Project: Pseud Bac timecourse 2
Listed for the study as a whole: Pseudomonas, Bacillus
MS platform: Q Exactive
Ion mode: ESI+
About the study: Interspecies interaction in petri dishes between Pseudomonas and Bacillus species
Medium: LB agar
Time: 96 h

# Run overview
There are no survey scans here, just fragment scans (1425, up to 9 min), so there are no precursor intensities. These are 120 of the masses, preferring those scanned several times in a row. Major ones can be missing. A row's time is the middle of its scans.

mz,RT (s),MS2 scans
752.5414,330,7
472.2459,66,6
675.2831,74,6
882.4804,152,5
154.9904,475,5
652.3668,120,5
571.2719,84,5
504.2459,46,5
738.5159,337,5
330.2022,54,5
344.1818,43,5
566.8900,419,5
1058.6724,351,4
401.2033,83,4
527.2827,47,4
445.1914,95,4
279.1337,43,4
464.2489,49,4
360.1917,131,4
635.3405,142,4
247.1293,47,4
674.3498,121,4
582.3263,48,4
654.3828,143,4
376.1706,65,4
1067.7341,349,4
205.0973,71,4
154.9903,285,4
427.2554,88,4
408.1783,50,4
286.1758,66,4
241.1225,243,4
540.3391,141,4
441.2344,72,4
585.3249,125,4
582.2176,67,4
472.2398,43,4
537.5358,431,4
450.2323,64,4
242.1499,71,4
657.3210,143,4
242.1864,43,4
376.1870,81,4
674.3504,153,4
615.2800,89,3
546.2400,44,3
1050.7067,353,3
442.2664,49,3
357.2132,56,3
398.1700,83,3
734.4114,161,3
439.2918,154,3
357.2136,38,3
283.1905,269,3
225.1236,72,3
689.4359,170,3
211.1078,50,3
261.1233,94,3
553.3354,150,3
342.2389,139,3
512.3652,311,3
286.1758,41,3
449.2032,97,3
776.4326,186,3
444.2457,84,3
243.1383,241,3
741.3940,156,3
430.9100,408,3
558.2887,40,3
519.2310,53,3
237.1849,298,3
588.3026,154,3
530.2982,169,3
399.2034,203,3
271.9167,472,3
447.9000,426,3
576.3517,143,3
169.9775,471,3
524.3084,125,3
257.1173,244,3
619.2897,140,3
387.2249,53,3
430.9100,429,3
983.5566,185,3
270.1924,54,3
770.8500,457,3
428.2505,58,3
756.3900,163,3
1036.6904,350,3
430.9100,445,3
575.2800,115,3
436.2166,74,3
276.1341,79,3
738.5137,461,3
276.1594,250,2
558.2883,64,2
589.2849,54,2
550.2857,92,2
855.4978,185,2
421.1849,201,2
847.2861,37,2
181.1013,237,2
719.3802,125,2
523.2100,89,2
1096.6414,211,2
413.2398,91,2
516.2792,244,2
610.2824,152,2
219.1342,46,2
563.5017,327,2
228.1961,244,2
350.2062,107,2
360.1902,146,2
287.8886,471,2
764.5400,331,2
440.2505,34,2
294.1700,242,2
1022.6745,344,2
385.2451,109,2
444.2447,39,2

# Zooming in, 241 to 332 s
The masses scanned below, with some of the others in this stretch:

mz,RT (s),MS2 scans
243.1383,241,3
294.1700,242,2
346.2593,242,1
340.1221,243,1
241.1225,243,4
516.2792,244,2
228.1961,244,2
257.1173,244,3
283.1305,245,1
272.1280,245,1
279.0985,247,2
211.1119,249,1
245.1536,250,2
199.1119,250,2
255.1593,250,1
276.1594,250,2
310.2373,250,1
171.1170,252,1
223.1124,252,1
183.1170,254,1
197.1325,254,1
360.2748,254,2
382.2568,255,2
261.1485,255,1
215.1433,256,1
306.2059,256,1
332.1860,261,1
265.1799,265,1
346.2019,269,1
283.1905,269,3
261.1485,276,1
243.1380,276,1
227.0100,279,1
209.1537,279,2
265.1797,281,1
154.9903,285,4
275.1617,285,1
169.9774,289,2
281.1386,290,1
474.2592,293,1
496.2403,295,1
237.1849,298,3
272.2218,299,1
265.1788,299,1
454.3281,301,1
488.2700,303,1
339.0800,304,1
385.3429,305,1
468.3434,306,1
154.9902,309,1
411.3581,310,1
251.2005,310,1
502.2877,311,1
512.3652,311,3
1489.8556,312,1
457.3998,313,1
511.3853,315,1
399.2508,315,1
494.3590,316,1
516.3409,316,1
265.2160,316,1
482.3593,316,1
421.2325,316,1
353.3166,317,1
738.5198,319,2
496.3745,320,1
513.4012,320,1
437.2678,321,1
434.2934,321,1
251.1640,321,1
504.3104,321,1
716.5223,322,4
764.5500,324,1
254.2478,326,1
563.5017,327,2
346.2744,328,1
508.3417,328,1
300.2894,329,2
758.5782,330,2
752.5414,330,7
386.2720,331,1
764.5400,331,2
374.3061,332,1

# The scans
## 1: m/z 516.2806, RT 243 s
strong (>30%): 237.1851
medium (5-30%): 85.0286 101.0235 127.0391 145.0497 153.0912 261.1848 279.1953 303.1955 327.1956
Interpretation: Likely formula C25H38O10 ([M+NH4]+, ion C25H42NO10+). Estimated probability 0.97.
Peaks:
  85.0286 C4H5O2+
  101.0235 C4H5O3+
  127.0391 C6H7O3+
  145.0497 C6H9O4+
  153.0912 C9H13O2+
  237.1851 C15H25O2+
  261.1848 C17H25O2+
  279.1953 C17H27O3+
  303.1955 C19H27O3+

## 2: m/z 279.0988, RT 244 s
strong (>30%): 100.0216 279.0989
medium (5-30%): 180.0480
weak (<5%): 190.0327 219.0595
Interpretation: Ion formula C16H16NaO3+; adduct and structure open. This ion alone may not settle the call. Some main peaks are unassigned, so the spectrum may be mixed.

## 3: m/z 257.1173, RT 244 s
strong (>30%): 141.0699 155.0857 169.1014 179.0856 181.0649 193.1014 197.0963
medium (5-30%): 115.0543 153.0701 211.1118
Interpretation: Ion formula C16H17O3+; adduct and structure open. Estimated probability 1.00.
Peaks:
  115.0543 C9H7+
  141.0699 C11H9+
  153.0701 C12H9+
  155.0857 C12H11+
  169.1014 C13H13+ (C3H4O3 lost)
  179.0856 C14H11+ (C2H6O3 lost)
  181.0649 C13H9O+ (C3H8O2 lost)
  193.1014 C15H13+ (CH2O2 + H2O lost)
  197.0963 C14H13O+ (C2H4O2 lost)
  211.1118 C15H15O+ (CH2O2 lost)

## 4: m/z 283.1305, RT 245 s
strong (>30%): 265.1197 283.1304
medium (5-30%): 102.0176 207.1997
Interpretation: Ion formula C16H20NaO3+; adduct and structure open. This ion alone may not settle the call. Estimated probability 0.96.
Peaks:
  265.1197 C16H18NaO2+ (H2O lost)
  283.1304 C16H20NaO3+ precursor

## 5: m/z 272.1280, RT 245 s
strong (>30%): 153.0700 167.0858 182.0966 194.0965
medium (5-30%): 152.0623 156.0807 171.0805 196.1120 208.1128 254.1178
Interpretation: Likely formula C16H17NO3 ([M+H]+, ion C16H18NO3+). Estimated probability 0.84.
Peaks:
  152.0623 C12H8+•
  153.0700 C12H9+
  156.0807 C11H10N+
  167.0858 C13H11+
  171.0805 C12H11O+
  182.0966 C13H12N+ (C3H6O3 lost)
  194.0965 C14H12N+ (C2H6O3 lost)
  196.1120 C14H14N+ (C2H4O3 lost)
  208.1128 C15H14N+ (CH2O2 + H2O lost)
  254.1178 C16H16NO2+ (H2O lost)

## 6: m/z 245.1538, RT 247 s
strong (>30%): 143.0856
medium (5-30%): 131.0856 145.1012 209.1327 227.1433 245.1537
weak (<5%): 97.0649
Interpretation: Ion formula C16H21O2+; adduct and structure open. Estimated probability 1.00.
Peaks:
  131.0856 C10H11+
  143.0856 C11H11+
  145.1012 C11H13+
  209.1327 C16H17+ (2 H2O lost)
  227.1433 C16H19O+ (H2O lost)
  245.1537 C16H21O2+ precursor

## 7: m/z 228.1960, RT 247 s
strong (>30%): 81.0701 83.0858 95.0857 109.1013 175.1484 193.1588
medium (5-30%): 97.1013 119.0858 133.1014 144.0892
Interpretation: Ion formula C13H26NO2+; adduct and structure open. Estimated probability 1.00. Class: Fatty Acyls.
Peaks:
  81.0701 C6H9+
  83.0858 C6H11+
  95.0857 C7H11+
  97.1013 C7H13+
  109.1013 C8H13+
  119.0858 C9H11+
  133.1014 C10H13+
  175.1484 C13H19+ (2 H2O + NH3 lost)
  193.1588 C13H21O+ (H2O + NH3 lost)

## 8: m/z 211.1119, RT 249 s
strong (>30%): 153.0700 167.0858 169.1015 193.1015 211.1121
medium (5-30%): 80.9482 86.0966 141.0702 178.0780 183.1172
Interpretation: Ion formula C15H15O+; adduct and structure open. Estimated probability 1.00.
Peaks:
  141.0702 C11H9+ (C4H6O lost)
  153.0700 C12H9+ (C3H6O lost)
  167.0858 C13H11+ (C2H4O lost)
  169.1015 C13H13+ (C2H2O lost)
  178.0780 C14H10+•
  183.1172 C14H15+ (CO lost)
  193.1015 C15H13+ (H2O lost)
  211.1121 C15H15O+ precursor

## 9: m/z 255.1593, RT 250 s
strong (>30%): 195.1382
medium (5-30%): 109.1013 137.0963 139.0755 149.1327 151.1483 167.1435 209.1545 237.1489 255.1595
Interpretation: Ion formula C14H23O4+; adduct and structure open. Estimated probability 0.99.
Peaks:
  109.1013 C8H13+
  137.0963 C9H13O+
  139.0755 C8H11O2+
  149.1327 C11H17+
  151.1483 C11H19+
  167.1435 C11H19O+ (C3H4O3 lost)
  195.1382 C12H19O2+ (C2H4O2 lost)
  209.1545 C13H21O2+ (CH2O2 lost)
  237.1489 C14H21O3+ (H2O lost)
  255.1595 C14H23O4+ precursor

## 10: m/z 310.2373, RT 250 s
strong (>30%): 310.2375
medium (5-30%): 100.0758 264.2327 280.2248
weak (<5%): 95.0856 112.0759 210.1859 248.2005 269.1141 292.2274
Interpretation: Ion formula C18H32NO3+; adduct and structure open. Estimated probability 0.99.
Peaks:
  95.0856 C7H11+
  100.0758 C5H10NO+
  112.0759 C6H10NO+
  210.1859 C13H24NO+
  248.2005 C16H26NO+ (C2H6O2 lost)
  264.2327 C17H30NO+ (CH2O2 lost)
  292.2274 C18H30NO2+ (H2O lost)
  310.2375 C18H32NO3+ precursor

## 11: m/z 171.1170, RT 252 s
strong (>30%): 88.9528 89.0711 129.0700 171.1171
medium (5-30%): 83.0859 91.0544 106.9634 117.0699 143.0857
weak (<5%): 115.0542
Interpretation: Ion formula C13H15+; adduct and structure open. Possibly formed in the source. Estimated probability 0.96.
Peaks:
  83.0859 C6H11+ (C7H4 lost)
  91.0544 C7H7+ (C6H8 lost)
  115.0542 C9H7+ (C4H8 lost)
  117.0699 C9H9+ (C4H6 lost)
  129.0700 C10H9+ (C3H6 lost)
  143.0857 C11H11+ (C2H4 lost)
  171.1171 C13H15+ precursor

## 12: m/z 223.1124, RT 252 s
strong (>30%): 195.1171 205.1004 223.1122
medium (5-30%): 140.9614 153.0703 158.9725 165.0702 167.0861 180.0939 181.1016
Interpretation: Ion formula C16H15O+; adduct and structure open. Estimated probability 1.00.
Peaks:
  153.0703 C12H9+ (C4H6O lost)
  165.0702 C13H9+ (C3H6O lost)
  167.0861 C13H11+ (C3H4O lost)
  180.0939 C14H12+•
  181.1016 C14H13+ (C2H2O lost)
  195.1171 C15H15+ (CO lost)
  205.1004 C16H13+ (H2O lost)
  223.1122 C16H15O+ precursor

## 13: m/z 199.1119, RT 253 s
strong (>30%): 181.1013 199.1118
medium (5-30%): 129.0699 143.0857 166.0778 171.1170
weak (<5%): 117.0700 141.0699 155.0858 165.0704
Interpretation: Ion formula C14H15O+; adduct and structure open. Estimated probability 1.00.
Peaks:
  117.0700 C9H9+ (C5H6O lost)
  129.0699 C10H9+ (C4H6O lost)
  141.0699 C11H9+ (C3H6O lost)
  143.0857 C11H11+ (C3H4O lost)
  155.0858 C12H11+ (C2H4O lost)
  165.0704 C13H9+
  166.0778 C13H10+•
  171.1170 C13H15+ (CO lost)
  181.1013 C14H13+ (H2O lost)
  199.1118 C14H15O+ precursor

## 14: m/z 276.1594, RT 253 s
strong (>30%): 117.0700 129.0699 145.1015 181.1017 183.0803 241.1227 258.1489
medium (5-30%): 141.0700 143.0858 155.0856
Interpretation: Likely formula C16H21NO3 ([M+H]+, ion C16H22NO3+). Estimated probability 0.83.
Peaks:
  117.0700 C9H9+
  129.0699 C10H9+
  141.0700 C11H9+
  143.0858 C11H11+
  145.1015 C11H13+
  155.0856 C12H11+
  181.1017 C14H13+
  183.0803 C13H11O+
  241.1227 C16H17O2+ (H2O + NH3 lost)
  258.1489 C16H20NO2+ (H2O lost)

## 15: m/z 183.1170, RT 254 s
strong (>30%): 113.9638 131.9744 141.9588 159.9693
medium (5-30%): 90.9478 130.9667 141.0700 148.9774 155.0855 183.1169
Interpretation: Tentative composition C14H15+. Possibly formed in the source. Some main peaks are unassigned, so the spectrum may be mixed.

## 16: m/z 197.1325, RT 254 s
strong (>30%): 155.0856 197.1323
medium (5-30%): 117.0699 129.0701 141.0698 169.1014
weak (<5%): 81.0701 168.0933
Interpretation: Ion formula C15H17+; adduct and structure open. Estimated probability 1.00.
Peaks:
  81.0701 C6H9+
  117.0699 C9H9+ (C6H8 lost)
  129.0701 C10H9+ (C5H8 lost)
  141.0698 C11H9+ (C4H8 lost)
  155.0856 C12H11+ (C3H6 lost)
  169.1014 C13H13+ (C2H4 lost)
  197.1323 C15H17+ precursor

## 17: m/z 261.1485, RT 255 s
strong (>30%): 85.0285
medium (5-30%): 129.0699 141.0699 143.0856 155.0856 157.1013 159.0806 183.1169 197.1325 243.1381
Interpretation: Ion formula C16H21O3+; adduct and structure open. Estimated probability 1.00.
Peaks:
  85.0285 C4H5O2+
  129.0699 C10H9+
  141.0699 C11H9+
  143.0856 C11H11+
  155.0856 C12H11+
  157.1013 C12H13+
  159.0806 C11H11O+
  183.1169 C14H15+ (C2H6O3 lost)
  197.1325 C15H17+ (CH2O2 + H2O lost)
  243.1381 C16H19O2+ (H2O lost)

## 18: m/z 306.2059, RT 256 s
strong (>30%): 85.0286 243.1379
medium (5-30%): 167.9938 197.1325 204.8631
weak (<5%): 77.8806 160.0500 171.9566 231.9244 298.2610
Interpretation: Formula candidates: C18H28NO3+, score 0.63. Top candidate: [M+H]+ of C18H27NO3. Under C18H28NO3+: fragment formulas: 243.1379 C16H19O2+, 197.1325 C15H17+, 85.0286 C4H5O2+. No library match.

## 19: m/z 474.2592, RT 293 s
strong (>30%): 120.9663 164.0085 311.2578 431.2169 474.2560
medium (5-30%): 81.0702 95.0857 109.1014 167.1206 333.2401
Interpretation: Ion formula C21H42NNaO7P+; adduct and structure open. Estimated probability 1.00. Class: Glycerophospholipids.
Peaks:
  81.0702 C6H9+
  95.0857 C7H11+
  109.1014 C8H13+
  164.0085 C2H8NNaO4P+
  311.2578 C19H35O3+
  333.2401 C19H34NaO3+
  431.2169 C19H37NaO7P+ (C2H5N lost)
  474.2560 C21H42NNaO7P+ precursor

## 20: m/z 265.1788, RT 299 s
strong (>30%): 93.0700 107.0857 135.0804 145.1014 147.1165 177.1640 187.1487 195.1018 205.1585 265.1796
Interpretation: Tentative composition C16H25O3+. Estimated probability 0.80.
Peaks:
  93.0700 C7H9+
  107.0857 C8H11+
  135.0804 C9H11O+
  145.1014 C11H13+
  147.1165 C11H15+
  177.1640 C13H21+ (C3H4O3 lost)
  187.1487 C14H19+ (C2H6O3 lost)
  195.1018 C11H15O3+ (C5H10 lost)
  205.1585 C14H21O+ (C2H4O2 lost)
  265.1796 C16H25O3+ precursor

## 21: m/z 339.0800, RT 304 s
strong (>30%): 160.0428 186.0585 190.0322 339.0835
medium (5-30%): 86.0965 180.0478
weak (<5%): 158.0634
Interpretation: Formula candidates: C18H15N2O3S+, score 0.87. Top candidate: [M+H]+ of C18H14N2O3S. Under C18H15N2O3S+: fragment formulas: 190.0322 C10H8NOS+, 180.0478 C9H10NOS+. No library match.

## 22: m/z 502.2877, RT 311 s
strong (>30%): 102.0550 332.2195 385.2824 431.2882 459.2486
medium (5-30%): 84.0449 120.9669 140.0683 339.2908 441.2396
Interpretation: Small ions: 102.0550 C4H8NO2+, 84.0449 C4H6NO+. No formula scored well. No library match.

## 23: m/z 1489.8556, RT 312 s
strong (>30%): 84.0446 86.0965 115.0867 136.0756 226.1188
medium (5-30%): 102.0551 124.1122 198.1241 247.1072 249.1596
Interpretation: [M+H]+ of C75H116N12O19; a weak lead is SNA-60-367-23, CCC(C)C1NC(=O)C(Cc2ccc(O)cc2)NC(=O)C(CCC(N)=O)NC(=O)C2CCCN2C(=O)C(C(C)C)NC(=O)C(CCC(=O)O)NC(=O)C(C(C)O)NC(=O)C(NC(=O)C(CCCN)NC(=O)C(CCC(=O)O)NC(=O)CCCCCCCCCCCCCC(C)C)Cc2ccc(cc2)OC1=O or something close to it. Estimated probability 0.52. Class: Peptidomimetics.
Peaks:
  84.0446 C4H6NO+
  86.0965 C5H12N+
  102.0551 C4H8NO2+
  115.0867 C5H11N2O+
  124.1122 C8H14N+
  136.0756 C8H10NO+
  198.1241 C9H16N3O2+
  226.1188 C10H16N3O3+
  247.1072 C13H15N2O3+
  249.1596 C14H21N2O2+
Possible structures for C75H116N12O19 [M+H]+ (probability):
  SNA-60-367-23, CCC(C)C1NC(=O)C(Cc2ccc(O)cc2)NC(=O)C(CCC(N)=O)NC(=O)C2CCCN2C(=O)C(C(C)C)NC(=O)C(CCC(=O)O)NC(=O)C(C(C)O)NC(=O)C(NC(=O)C(CCCN)NC(=O)C(CCC(=O)O)NC(=O)CCCCCCCCCCCCCC(C)C)Cc2ccc(cc2)OC1=O (0.16)
  SNA-60-367-21, CCC(C)CCCCCCCCCCCCC(=O)NC(CCC(=O)O)C(=O)NC(CCCN)C(=O)NC1Cc2ccc(cc2)OC(=O)C(C(C)CC)NC(=O)C(Cc2ccc(O)cc2)NC(=O)C(CCC(N)=O)NC(=O)C2CCCN2C(=O)C(C(C)C)NC(=O)C(CCC(=O)O)NC(=O)C(C(C)O)NC1=O (0.07)
  none of these (0.77)

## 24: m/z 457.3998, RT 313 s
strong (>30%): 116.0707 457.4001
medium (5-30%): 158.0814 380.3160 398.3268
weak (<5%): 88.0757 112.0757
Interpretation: Ion formula C26H53N2O4+; adduct and structure open. Estimated probability 0.99.
Peaks:
  112.0757 C6H10NO+
  116.0707 C5H10NO2+
  158.0814 C7H12NO3+
  380.3160 C23H42NO3+
  398.3268 C23H44NO4+ (C3H9N lost)
  457.4001 C26H53N2O4+ precursor

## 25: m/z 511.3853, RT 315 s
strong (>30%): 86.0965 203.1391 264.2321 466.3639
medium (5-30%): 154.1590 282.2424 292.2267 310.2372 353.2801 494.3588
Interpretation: Ion formula C27H51N4O5+; adduct and structure open. Estimated probability 0.99.
Peaks:
  86.0965 C5H12N+
  154.1590 C10H20N+
  203.1391 C9H19N2O3+
  264.2321 C17H30NO+
  282.2424 C17H32NO2+
  292.2267 C18H30NO2+
  310.2372 C18H32NO3+
  353.2801 C20H37N2O3+
  466.3639 C26H48N3O4+ (CH3NO lost)
  494.3588 C27H48N3O5+ (NH3 lost)

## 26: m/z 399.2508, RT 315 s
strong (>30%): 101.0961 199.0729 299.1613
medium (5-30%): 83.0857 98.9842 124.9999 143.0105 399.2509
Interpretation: Level 2: Tri(butoxyethyl)phosphate | C18H39O7P | [M+H]+ | C(COCCCC)OP(=O)(OCCOCCCC)OCCOCCCC. Belongs to Organic acids and derivatives / Organic phosphoric acids and derivatives.
Peaks:
  83.0857 C6H11+
  98.9842 H4O4P+
  101.0961 C6H13O+
  124.9999 C2H6O4P+
  143.0105 C2H8O5P+
  199.0729 C6H16O5P+
  299.1613 C12H28O6P+
  399.2509 C18H40O7P+ precursor

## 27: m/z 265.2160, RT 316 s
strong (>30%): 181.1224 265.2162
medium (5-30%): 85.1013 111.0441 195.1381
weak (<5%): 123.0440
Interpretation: Ion formula C17H29O2+; adduct and structure open. Estimated probability 1.00. Class: Phenols.
Peaks:
  85.1013 C6H13+
  111.0441 C6H7O2+
  123.0440 C7H7O2+
  181.1224 C11H17O2+ (C6H12 lost)
  195.1381 C12H19O2+ (C5H10 lost)
  265.2162 C17H29O2+ precursor

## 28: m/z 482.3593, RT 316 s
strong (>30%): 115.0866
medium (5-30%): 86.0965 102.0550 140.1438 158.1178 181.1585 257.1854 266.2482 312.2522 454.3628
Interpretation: Likely formula C26H47N3O5 ([M+H]+, ion C26H48N3O5+). A better scan would help confirm this. Estimated probability 0.83.
Peaks:
  86.0965 C5H12N+
  102.0550 C4H8NO2+
  115.0866 C5H11N2O+
  140.1438 C9H18N+
  158.1178 C8H16NO2+
  181.1585 C12H21O+
  257.1854 C13H25N2O3+
  266.2482 C17H32NO+
  312.2522 C18H34NO3+
  454.3628 C25H48N3O4+ (CO lost)

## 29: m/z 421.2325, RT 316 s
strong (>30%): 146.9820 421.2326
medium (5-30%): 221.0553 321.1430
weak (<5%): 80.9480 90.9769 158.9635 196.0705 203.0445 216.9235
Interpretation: Appears at about the same time as scan 26, and together they fit one molecule, C18H39O7P, as [M+H]+ there and [M+Na]+ here. So this ion is probably C18H39NaO7P+.
Peaks:
  146.9820 C2H5NaO4P+
  203.0445 C6H13NaO4P+
  221.0553 C6H15NaO5P+
  321.1430 C12H27NaO6P+
  421.2326 C18H39NaO7P+ precursor
Possible structures for C18H39O7P [M+Na]+ (probability):
  Tri(butoxyethyl)phosphate, CCCCOCCOP(=O)(OCCOCCCC)OCCOCCCC (0.17)
  none of these (0.83)

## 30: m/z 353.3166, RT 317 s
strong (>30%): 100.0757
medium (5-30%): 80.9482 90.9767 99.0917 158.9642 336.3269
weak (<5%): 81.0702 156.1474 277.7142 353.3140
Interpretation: Tentative composition C21H41N2O2+. Estimated probability 0.51.
Peaks:
  99.0917 C5H11N2+
  100.0757 C5H10NO+
  353.3140 C21H41N2O2+ precursor
Possible structures for C21H40N2O2 [M+H]+ (probability):
  CCCCCCCCCCCCCC(O)N1CCCN=C(C)CC1=O (0.14)
  CCCCCCCCON1C(C)(C)C2C(N3CCOCC3)C2C1(C)C (0.04)
  none of these (0.82)

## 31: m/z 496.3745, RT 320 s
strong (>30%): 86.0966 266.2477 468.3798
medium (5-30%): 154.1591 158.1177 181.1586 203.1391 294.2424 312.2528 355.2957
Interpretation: Likely formula C27H49N3O5 ([M+H]+, ion C27H50N3O5+). Estimated probability 1.00. Class: Peptidomimetics.
Peaks:
  86.0966 C5H12N+
  154.1591 C10H20N+
  158.1177 C8H16NO2+
  181.1586 C12H21O+
  203.1391 C9H19N2O3+
  266.2477 C17H32NO+
  294.2424 C18H32NO2+
  312.2528 C18H34NO3+
  355.2957 C20H39N2O3+
  468.3798 C26H50N3O4+ (CO lost)
Possible structures for C27H49N3O5 [M+H]+ (probability):
  CCCCCCCCCC1CC(=O)NC(CC(C)C)C(=O)NC(CC(C)C)C(=O)NC(C)C(=O)O1 (in silico) (0.14)
  CCCCCCCCCC1CC(=O)NC(CC(C)C)C(=O)NC(C)C(=O)NC(CC(C)C)C(=O)O1 (in silico) (0.03)
  none of these (0.83)

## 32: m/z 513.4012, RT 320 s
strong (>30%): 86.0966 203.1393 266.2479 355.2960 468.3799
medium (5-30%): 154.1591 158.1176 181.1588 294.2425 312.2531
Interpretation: Comes out with scan 31, and the two masses fit one molecule, C27H49N3O5, as [M+H]+ there and [M+NH4]+ here. So this ion is probably C27H53N4O5+.
Peaks:
  86.0966 C5H12N+
  154.1591 C10H20N+
  158.1176 C8H16NO2+
  181.1588 C12H21O+
  203.1393 C9H19N2O3+
  266.2479 C17H32NO+
  294.2425 C18H32NO2+
  312.2531 C18H34NO3+
  355.2960 C20H39N2O3+
  468.3799 C26H50N3O4+ (CH3NO lost)

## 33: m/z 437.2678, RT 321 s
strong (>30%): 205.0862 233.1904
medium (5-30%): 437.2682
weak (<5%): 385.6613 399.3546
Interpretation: Tentative composition C28H37O4+. A better scan would help confirm this. Estimated probability 0.86.
Peaks:
  205.0862 C12H13O3+
  233.1904 C16H25O+
  437.2682 C28H37O4+ precursor

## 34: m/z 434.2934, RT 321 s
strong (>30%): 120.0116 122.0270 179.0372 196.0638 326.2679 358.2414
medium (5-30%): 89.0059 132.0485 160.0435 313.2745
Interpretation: Likely formula C22H43NO5S ([M+H]+, ion C22H44NO5S+). Estimated probability 0.98. Class: Carboxylic acids and derivatives.
Peaks:
  89.0059 C3H5OS+
  120.0116 C3H6NO2S+
  122.0270 C3H8NO2S+
  132.0485 C5H10NOS+
  160.0435 C6H10NO2S+
  179.0372 C6H11O4S+
  196.0638 C6H14NO4S+
  313.2745 C19H37O3+
  326.2679 C19H36NO3+
  358.2414 C19H36NO3S+ (C3H8O2 lost)
Possible structures for C22H43NO5S [M+H]+ (probability):
  CCCCCCCCCCCCCCCC(=O)NC(CSCC(O)CO)C(=O)O (0.50)
  CCCCCCCCCCCCCCCC(=O)NC(CSC(CO)CO)C(=O)O (0.09)
  none of these (0.41)

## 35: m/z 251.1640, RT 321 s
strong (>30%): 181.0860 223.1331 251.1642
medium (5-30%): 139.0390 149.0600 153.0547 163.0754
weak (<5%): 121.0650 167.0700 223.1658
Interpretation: Ion formula C15H23O3+; adduct and structure open. Estimated probability 0.99.
Peaks:
  139.0390 C7H7O3+
  149.0600 C9H9O2+
  153.0547 C8H9O3+ (C7H14 lost)
  163.0754 C10H11O2+ (C5H12O lost)
  167.0700 C9H11O3+ (C6H12 lost)
  181.0860 C10H13O3+ (C5H10 lost)
  223.1331 C13H19O3+ (C2H4 lost)
  251.1642 C15H23O3+ precursor

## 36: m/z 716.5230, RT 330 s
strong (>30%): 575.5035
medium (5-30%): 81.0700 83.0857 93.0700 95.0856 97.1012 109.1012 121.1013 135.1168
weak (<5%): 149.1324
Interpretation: Fragments are those of a phosphatidylethanolamine. Mass fits PE 34:2, C39H74NO8P, as [M+H]+.
Peaks:
  81.0700 C6H9+
  83.0857 C6H11+
  93.0700 C7H9+
  95.0856 C7H11+
  97.1012 C7H13+
  109.1012 C8H13+
  121.1013 C9H13+
  135.1168 C10H15+
  149.1324 C11H17+
  575.5035 C37H67O4+

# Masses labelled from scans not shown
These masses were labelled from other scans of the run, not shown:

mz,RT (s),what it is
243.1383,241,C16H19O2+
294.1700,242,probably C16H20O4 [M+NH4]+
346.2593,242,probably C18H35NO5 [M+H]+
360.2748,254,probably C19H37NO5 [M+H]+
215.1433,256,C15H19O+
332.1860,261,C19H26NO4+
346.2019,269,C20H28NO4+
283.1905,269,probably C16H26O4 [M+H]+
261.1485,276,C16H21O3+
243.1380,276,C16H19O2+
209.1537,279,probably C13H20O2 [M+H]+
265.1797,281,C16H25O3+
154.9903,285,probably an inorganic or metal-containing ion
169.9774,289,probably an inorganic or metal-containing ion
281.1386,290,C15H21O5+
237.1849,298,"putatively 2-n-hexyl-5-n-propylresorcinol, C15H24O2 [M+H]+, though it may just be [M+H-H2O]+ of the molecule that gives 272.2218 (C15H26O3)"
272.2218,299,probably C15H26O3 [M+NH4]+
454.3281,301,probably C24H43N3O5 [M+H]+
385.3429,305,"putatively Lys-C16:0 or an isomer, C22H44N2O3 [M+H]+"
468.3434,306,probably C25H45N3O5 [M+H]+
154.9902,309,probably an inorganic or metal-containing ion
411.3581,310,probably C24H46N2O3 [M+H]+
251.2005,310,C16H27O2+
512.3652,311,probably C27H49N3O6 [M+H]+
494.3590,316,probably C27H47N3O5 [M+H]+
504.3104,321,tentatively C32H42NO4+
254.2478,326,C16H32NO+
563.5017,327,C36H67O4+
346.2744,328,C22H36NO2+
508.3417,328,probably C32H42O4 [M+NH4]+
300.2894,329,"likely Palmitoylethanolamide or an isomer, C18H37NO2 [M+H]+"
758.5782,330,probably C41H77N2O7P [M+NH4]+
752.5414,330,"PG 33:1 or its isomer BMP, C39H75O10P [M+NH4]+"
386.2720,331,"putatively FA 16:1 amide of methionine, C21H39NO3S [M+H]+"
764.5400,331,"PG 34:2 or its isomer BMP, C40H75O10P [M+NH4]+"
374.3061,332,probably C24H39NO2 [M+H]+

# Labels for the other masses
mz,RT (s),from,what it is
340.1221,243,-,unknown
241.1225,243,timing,probably [M+H-2H2O]+ of the molecule that gives 294.1700 (C16H20O4)
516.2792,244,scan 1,probably C25H38O10 [M+NH4]+
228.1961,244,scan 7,C13H26NO2+
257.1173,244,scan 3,C16H17O3+
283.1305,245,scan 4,probably C16H20NaO3+
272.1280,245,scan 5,probably C16H17NO3 [M+H]+
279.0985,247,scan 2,probably C16H16NaO3+ (the spectrum may be mixed)
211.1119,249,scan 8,C15H15O+
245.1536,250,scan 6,C16H21O2+
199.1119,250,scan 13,C14H15O+
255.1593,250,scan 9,C14H23O4+
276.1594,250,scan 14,probably C16H21NO3 [M+H]+
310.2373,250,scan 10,C18H32NO3+
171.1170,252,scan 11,probably C13H15+
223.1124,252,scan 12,C16H15O+
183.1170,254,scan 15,tentatively C14H15+ (the spectrum may be mixed)
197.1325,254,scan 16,C15H17+
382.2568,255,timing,probably [M+Na]+ of the molecule that gives 360.2748 (C19H37NO5)
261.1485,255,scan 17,C16H21O3+
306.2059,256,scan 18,unknown
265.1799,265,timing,probably [M+H-H2O]+ of the molecule that gives 283.1905 (C16H26O4)
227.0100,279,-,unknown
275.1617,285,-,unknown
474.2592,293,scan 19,C21H42NNaO7P+
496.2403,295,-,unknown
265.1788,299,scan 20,tentatively C16H25O3+
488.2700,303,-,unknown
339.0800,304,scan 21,unknown
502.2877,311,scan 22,unknown
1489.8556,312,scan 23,"tentatively SNA-60-367-23 or an isomer, C75H116N12O19 [M+H]+"
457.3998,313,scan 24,C26H53N2O4+
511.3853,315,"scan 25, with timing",probably [M+NH4]+ of the molecule that gives 494.3590 (C27H47N3O5)
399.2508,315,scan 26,"putatively Tri(butoxyethyl)phosphate, C18H39O7P [M+H]+, usually a lab contaminant"
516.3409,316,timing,probably [M+Na]+ of the molecule that gives 494.3590 (C27H47N3O5)
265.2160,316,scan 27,C17H29O2+
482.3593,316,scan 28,probably C26H47N3O5 [M+H]+
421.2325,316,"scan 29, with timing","probably [M+Na]+ of the molecule that gives 399.2508 (putatively Tri(butoxyethyl)phosphate), usually a lab contaminant"
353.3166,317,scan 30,tentatively C21H41N2O2+
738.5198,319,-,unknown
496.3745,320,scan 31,probably C27H49N3O5 [M+H]+
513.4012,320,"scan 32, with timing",probably [M+NH4]+ of the molecule that gives 496.3745 (C27H49N3O5)
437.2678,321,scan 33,tentatively C28H37O4+
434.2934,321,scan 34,probably C22H43NO5S [M+H]+
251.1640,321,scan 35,C15H23O3+
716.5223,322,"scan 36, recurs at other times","PE 34:2, C39H74NO8P [M+H]+ (perhaps background, or a peak's tail)"
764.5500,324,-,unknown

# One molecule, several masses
- At 242 s, 2 masses probably come from one molecule, C16H20O4: 294.1700 [M+NH4]+ and 241.1225 [M+H-2H2O]+.
- At 254 s, 2 masses probably come from one molecule, C19H37NO5: 360.2748 [M+H]+ and 382.2568 [M+Na]+.
- At 269 s, 2 masses probably come from one molecule, C16H26O4: 283.1905 [M+H]+ and 265.1799 [M+H-H2O]+.
- At 315 s, 2 masses probably come from one molecule, putatively Tri(butoxyethyl)phosphate (C18H39O7P), usually a lab contaminant: 399.2508 [M+H]+ and 421.2325 [M+Na]+.
- At 316 s, 3 masses probably come from one molecule, C27H47N3O5: 494.3590 [M+H]+, 516.3409 [M+Na]+ and 511.3853 [M+NH4]+.
- At 320 s, 2 masses probably come from one molecule, C27H49N3O5: 496.3745 [M+H]+ and 513.4012 [M+NH4]+.